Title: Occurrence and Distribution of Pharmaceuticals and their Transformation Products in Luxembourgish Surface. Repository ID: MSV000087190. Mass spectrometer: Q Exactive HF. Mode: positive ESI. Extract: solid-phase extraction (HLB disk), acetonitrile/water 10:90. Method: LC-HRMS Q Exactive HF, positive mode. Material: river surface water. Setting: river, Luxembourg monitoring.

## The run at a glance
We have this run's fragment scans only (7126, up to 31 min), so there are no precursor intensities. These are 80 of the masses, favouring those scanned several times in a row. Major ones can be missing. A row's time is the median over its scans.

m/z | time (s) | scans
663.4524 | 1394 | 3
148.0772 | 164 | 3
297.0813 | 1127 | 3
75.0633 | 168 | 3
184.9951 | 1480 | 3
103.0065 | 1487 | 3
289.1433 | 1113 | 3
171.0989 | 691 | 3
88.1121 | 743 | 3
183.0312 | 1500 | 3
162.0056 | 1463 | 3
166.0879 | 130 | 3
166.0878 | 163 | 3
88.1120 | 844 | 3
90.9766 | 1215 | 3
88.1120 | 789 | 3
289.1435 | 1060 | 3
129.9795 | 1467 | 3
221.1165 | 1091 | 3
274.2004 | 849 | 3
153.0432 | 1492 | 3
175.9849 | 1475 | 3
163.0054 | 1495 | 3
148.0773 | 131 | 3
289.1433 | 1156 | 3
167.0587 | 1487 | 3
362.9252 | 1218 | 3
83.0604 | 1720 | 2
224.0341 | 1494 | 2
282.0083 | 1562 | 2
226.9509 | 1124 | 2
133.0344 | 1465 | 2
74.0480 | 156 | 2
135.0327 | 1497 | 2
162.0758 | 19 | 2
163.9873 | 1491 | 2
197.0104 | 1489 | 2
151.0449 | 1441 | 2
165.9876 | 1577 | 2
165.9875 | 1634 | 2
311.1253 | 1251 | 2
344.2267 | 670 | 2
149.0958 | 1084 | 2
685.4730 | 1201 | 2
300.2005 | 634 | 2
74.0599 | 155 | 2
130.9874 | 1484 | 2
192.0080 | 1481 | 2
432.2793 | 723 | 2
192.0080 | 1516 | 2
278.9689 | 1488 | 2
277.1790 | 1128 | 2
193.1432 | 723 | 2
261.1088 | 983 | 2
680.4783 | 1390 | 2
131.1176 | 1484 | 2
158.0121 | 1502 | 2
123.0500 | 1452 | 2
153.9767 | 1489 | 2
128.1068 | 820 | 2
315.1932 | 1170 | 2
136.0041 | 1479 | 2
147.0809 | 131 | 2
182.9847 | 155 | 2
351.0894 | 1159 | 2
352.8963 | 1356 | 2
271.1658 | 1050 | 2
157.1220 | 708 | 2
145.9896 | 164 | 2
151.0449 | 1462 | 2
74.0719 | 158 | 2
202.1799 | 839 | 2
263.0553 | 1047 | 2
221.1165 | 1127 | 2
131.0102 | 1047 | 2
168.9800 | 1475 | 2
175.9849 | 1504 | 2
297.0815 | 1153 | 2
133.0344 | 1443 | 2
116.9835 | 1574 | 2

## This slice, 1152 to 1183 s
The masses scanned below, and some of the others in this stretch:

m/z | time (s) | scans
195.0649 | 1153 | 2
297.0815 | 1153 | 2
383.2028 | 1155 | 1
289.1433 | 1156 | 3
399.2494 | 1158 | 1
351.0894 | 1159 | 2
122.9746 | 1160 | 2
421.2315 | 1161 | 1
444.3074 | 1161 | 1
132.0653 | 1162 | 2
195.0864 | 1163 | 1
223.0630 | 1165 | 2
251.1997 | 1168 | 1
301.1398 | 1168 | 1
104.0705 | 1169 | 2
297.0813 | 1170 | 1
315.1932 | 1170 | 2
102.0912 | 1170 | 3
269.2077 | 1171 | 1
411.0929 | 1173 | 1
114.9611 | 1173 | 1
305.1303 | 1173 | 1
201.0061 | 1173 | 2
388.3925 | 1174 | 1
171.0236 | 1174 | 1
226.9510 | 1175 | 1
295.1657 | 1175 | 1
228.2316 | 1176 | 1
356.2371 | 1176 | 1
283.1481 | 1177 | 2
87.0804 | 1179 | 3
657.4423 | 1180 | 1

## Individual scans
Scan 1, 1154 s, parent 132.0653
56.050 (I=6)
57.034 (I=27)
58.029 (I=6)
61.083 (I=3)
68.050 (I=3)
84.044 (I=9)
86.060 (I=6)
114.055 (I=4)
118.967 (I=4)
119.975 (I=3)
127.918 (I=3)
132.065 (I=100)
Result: Composition C5H10NO3+; not identified further. (p = 0.99).
Chance of each structure for C5H9NO3 [M+H]+: [2-(hydroxymethyl)-4,5-dihydro-1,3-oxazol-4-yl]methanol, OCC1=NC(CO)CO1: 0.12 | 2-(hydroxymethyl)-3,4-dihydro-2H-pyrrole-3,4-diol, OCC1N=CC(O)C1O: 0.10 | [4-(hydroxymethyl)-5H-1,3-oxazol-4-yl]methanol, OCC1(CO)COC=N1: 0.05 | other: 0.73
Fragment ions: 132.065 C5H10NO3+ precursor | 114.055 C5H8NO2+ (loss of H2O) | 86.060 C4H8NO+ (loss of CH2O2) | 84.044 C4H6NO+ (loss of CH4O2) | 68.050 C4H6N+ (loss of CH2O2 + H2O) | 58.029 C2H4NO+ (loss of C3H6O2) | 57.034 C3H5O+ (loss of C2H5NO2) | 56.050 C3H6N+ (loss of C2H4O3)

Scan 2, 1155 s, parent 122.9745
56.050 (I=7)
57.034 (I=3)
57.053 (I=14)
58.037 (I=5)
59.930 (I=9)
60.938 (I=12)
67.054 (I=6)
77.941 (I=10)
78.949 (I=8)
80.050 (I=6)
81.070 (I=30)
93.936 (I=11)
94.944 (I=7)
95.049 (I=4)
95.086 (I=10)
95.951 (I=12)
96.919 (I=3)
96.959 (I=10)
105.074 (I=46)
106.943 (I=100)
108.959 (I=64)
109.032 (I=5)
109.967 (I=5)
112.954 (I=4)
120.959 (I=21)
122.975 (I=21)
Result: Reads as inorganic or metal-containing ion. (p = 0.80)

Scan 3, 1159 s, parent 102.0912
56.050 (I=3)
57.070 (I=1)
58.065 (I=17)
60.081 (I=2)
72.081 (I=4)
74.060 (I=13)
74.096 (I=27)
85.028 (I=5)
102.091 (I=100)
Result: Composition C5H12NO+; not identified further. (p = 0.94).
Fragment ions: 102.091 C5H12NO+ precursor | 74.096 C4H12N+ (loss of CO) | 74.060 C3H8NO+ (loss of C2H4) | 72.081 C4H10N+ (loss of CH2O) | 60.081 C3H10N+ (loss of C2H2O) | 58.065 C3H8N+ (loss of C2H4O) | 57.070 C4H9+ (loss of CH3NO) | 56.050 C3H6N+ (loss of C2H6O)

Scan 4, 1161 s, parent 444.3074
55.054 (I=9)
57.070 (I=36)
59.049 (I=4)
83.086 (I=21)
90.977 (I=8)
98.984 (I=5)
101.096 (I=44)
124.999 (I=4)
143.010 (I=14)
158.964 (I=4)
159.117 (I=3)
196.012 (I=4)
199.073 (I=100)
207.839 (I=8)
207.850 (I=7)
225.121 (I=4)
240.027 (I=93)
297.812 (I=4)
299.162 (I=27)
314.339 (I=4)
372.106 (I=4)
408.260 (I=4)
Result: Likely formula C20H43O7P ([M+NH4]+, ion C20H47NO7P+). This scan alone may not settle the call. (p = 0.81).
Fragment ions: 299.162 C12H28O6P+ | 199.073 C6H16O5P+ | 143.010 C2H8O5P+ | 124.999 C2H6O4P+ | 101.096 C6H13O+ | 98.984 H4O4P+ | 83.086 C6H11+ | 59.049 C3H7O+ | 57.070 C4H9+ | 55.054 C4H7+

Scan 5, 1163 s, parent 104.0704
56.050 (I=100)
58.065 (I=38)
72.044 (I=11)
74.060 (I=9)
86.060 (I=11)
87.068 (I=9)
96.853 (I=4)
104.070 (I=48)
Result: Composition C4H10NO2+; not identified further. (p = 1.00).
Fragment ions: 104.070 C4H10NO2+ precursor | 86.060 C4H8NO+ (loss of H2O) | 74.060 C3H8NO+ (loss of CH2O) | 72.044 C3H6NO+ (loss of CH4O) | 58.065 C3H8N+ (loss of CH2O2) | 56.050 C3H6N+ (loss of CH4O2)

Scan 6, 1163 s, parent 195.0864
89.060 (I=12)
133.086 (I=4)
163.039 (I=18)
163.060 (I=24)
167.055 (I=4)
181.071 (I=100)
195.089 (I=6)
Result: Formula candidates: C8H11N4O2+, score 0.23. Losses from the precursor: CH4O to 163.060. Small ions: 89.060 C4H9O2+.

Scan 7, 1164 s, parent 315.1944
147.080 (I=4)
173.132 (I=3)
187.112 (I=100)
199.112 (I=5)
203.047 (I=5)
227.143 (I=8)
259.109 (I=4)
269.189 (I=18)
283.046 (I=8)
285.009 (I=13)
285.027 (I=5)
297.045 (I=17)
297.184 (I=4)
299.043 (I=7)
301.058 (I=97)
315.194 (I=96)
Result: Composition C20H27O3+; not identified further. This scan alone may not settle the call.

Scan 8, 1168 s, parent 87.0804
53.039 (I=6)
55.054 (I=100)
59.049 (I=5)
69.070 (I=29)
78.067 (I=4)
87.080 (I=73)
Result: Likely formula C5H10O ([M+H]+, ion C5H11O+). (p = 1.00). Class: Organooxygen compounds.
Chance of each structure for C5H10O [M+H]+: Pentanal, CCCCC=O: 0.06 | 2-Pentanone, CCCC(C)=O: 0.05 | Isovaleraldehyde, CC(C)CC=O: 0.05 | other: 0.84
Fragment ions: 87.080 C5H11O+ precursor | 69.070 C5H9+ (loss of H2O) | 59.049 C3H7O+ (loss of C2H4) | 55.054 C4H7+ (loss of CH4O) | 53.039 C4H5+

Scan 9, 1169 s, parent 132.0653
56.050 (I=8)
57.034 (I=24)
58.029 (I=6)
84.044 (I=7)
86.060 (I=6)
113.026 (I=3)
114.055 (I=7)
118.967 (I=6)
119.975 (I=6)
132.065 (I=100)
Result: Composition C5H10NO3+; not identified further. (p = 0.99).
Chance of each structure for C5H9NO3 [M+H]+: [2-(hydroxymethyl)-4,5-dihydro-1,3-oxazol-4-yl]methanol, OCC1=NC(CO)CO1: 0.12 | 2-(hydroxymethyl)-3,4-dihydro-2H-pyrrole-3,4-diol, OCC1N=CC(O)C1O: 0.10 | [4-(hydroxymethyl)-5H-1,3-oxazol-4-yl]methanol, OCC1(CO)COC=N1: 0.05 | other: 0.73
Fragment ions: 132.065 C5H10NO3+ precursor | 114.055 C5H8NO2+ (loss of H2O) | 86.060 C4H8NO+ (loss of CH2O2) | 84.044 C4H6NO+ (loss of CH4O2) | 58.029 C2H4NO+ (loss of C3H6O2) | 57.034 C3H5O+ (loss of C2H5NO2) | 56.050 C3H6N+ (loss of C2H4O3)

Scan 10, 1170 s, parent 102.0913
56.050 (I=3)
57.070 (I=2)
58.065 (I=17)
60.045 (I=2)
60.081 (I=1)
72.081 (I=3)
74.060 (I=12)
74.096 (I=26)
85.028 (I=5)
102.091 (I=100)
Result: Composition C5H12NO+; not identified further. (p = 1.00).
Fragment ions: 102.091 C5H12NO+ precursor | 74.096 C4H12N+ (loss of CO) | 74.060 C3H8NO+ (loss of C2H4) | 72.081 C4H10N+ (loss of CH2O) | 60.081 C3H10N+ (loss of C2H2O) | 60.045 C2H6NO+ (loss of C3H6) | 58.065 C3H8N+ (loss of C2H4O) | 57.070 C4H9+ (loss of CH3NO) | 56.050 C3H6N+ (loss of C2H6O)

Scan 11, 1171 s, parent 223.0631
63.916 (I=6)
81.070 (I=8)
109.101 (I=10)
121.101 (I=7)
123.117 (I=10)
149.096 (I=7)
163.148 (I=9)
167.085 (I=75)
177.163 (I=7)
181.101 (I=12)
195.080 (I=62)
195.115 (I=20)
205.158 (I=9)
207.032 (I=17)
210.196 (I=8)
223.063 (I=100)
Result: Small ions: 81.070 C6H9+.

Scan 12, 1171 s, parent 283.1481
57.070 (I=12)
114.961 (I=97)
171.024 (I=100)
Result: Likely formula C12H27O3PS ([M+H]+, ion C12H28O3PS+). (p = 0.98).
Chance of each structure for C12H27O3PS [M+H]+: CCCCOP(=S)(OCCCC)OCCCC: 0.12 | 1-[butoxy(butylsulfanyl)phosphoryl]oxybutane, CCCCOP(=O)(OCCCC)SCCCC: 0.10 | CC(C)COP(=O)(OCC(C)C)SCC(C)C: 0.05 | other: 0.73
Fragment ions: 171.024 C4H12O3PS+ | 114.961 H4O3PS+ | 57.070 C4H9+

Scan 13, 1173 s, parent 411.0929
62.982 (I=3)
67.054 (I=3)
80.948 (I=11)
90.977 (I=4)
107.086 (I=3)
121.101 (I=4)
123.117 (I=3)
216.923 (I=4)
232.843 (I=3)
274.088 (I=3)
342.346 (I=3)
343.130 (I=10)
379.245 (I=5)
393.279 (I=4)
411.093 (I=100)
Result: Small ions: 123.117 C9H15+, 121.101 C9H13+, 107.086 C8H11+, 67.054 C5H7+.

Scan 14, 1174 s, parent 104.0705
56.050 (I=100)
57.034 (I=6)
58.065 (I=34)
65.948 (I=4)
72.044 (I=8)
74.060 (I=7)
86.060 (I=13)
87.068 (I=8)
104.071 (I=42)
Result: Composition C4H10NO2+; not identified further. (p = 1.00).
Fragment ions: 104.071 C4H10NO2+ precursor | 86.060 C4H8NO+ (loss of H2O) | 74.060 C3H8NO+ (loss of CH2O) | 72.044 C3H6NO+ (loss of CH4O) | 58.065 C3H8N+ (loss of CH2O2) | 57.034 C3H5O+ (loss of CH5NO) | 56.050 C3H6N+ (loss of CH4O2)

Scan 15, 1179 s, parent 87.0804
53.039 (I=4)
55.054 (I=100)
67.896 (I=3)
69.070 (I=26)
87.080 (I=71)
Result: Likely formula C5H10O ([M+H]+, ion C5H11O+). (p = 1.00). Class: Organooxygen compounds.
Chance of each structure for C5H10O [M+H]+: Pentanal, CCCCC=O: 0.06 | 2-Pentanone, CCCC(C)=O: 0.05 | Isovaleraldehyde, CC(C)CC=O: 0.05 | other: 0.84
Fragment ions: 87.080 C5H11O+ precursor | 69.070 C5H9+ (loss of H2O) | 55.054 C4H7+ (loss of CH4O) | 53.039 C4H5+

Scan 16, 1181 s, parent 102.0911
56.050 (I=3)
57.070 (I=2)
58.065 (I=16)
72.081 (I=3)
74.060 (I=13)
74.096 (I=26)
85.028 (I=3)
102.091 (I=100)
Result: Composition C5H12NO+; not identified further. (p = 1.00).
Fragment ions: 102.091 C5H12NO+ precursor | 74.096 C4H12N+ (loss of CO) | 74.060 C3H8NO+ (loss of C2H4) | 72.081 C4H10N+ (loss of CH2O) | 58.065 C3H8N+ (loss of C2H4O) | 57.070 C4H9+ (loss of CH3NO) | 56.050 C3H6N+ (loss of C2H6O)

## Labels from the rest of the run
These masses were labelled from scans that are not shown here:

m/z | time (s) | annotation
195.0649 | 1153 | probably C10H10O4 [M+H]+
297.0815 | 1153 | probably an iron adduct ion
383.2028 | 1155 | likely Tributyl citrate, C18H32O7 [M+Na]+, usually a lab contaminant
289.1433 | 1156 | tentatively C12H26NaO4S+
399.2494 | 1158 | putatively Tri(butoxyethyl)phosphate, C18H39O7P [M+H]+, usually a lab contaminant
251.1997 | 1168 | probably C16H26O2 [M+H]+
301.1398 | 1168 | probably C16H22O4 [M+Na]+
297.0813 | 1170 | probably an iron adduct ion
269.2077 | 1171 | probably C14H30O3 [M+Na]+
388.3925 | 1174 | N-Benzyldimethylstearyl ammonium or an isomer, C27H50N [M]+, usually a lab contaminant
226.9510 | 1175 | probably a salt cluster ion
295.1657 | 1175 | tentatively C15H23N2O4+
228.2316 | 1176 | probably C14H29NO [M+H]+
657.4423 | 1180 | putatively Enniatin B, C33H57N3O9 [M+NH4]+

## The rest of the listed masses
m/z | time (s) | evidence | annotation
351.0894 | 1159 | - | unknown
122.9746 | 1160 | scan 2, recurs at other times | probably an inorganic or metal-containing ion (perhaps background, or a peak's tail)
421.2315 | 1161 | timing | probably [M+Na]+ of the molecule that gives 399.2494 (putatively Tri(butoxyethyl)phosphate), usually a lab contaminant
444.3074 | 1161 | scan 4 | probably C20H43O7P [M+NH4]+
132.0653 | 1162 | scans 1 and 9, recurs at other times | C5H10NO3+ (perhaps background, or a peak's tail)
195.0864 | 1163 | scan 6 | unknown
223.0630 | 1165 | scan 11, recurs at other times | unknown (perhaps background, or a peak's tail)
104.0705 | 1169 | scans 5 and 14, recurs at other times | C4H10NO2+ (perhaps background, or a peak's tail)
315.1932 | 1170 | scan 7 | probably C20H27O3+
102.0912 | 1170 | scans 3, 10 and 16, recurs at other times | C5H12NO+ (perhaps background, or a peak's tail)
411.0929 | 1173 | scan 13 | unknown
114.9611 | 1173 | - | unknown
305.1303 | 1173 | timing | probably [M+Na]+ of the molecule that gives 283.1481 (C12H27O3PS)
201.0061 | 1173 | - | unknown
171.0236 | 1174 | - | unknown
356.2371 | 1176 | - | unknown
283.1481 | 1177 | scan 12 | probably C12H27O3PS [M+H]+
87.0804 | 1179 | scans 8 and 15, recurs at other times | probably C5H10O [M+H]+ (perhaps background, or a peak's tail)

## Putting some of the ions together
- At 1158 s, 2 masses probably come from one molecule, putatively Tri(butoxyethyl)phosphate (C18H39O7P), usually a lab contaminant: 399.2494 [M+H]+ and 421.2315 [M+Na]+.
- At 1177 s, 2 masses probably come from one molecule, C12H27O3PS: 283.1481 [M+H]+ and 305.1303 [M+Na]+.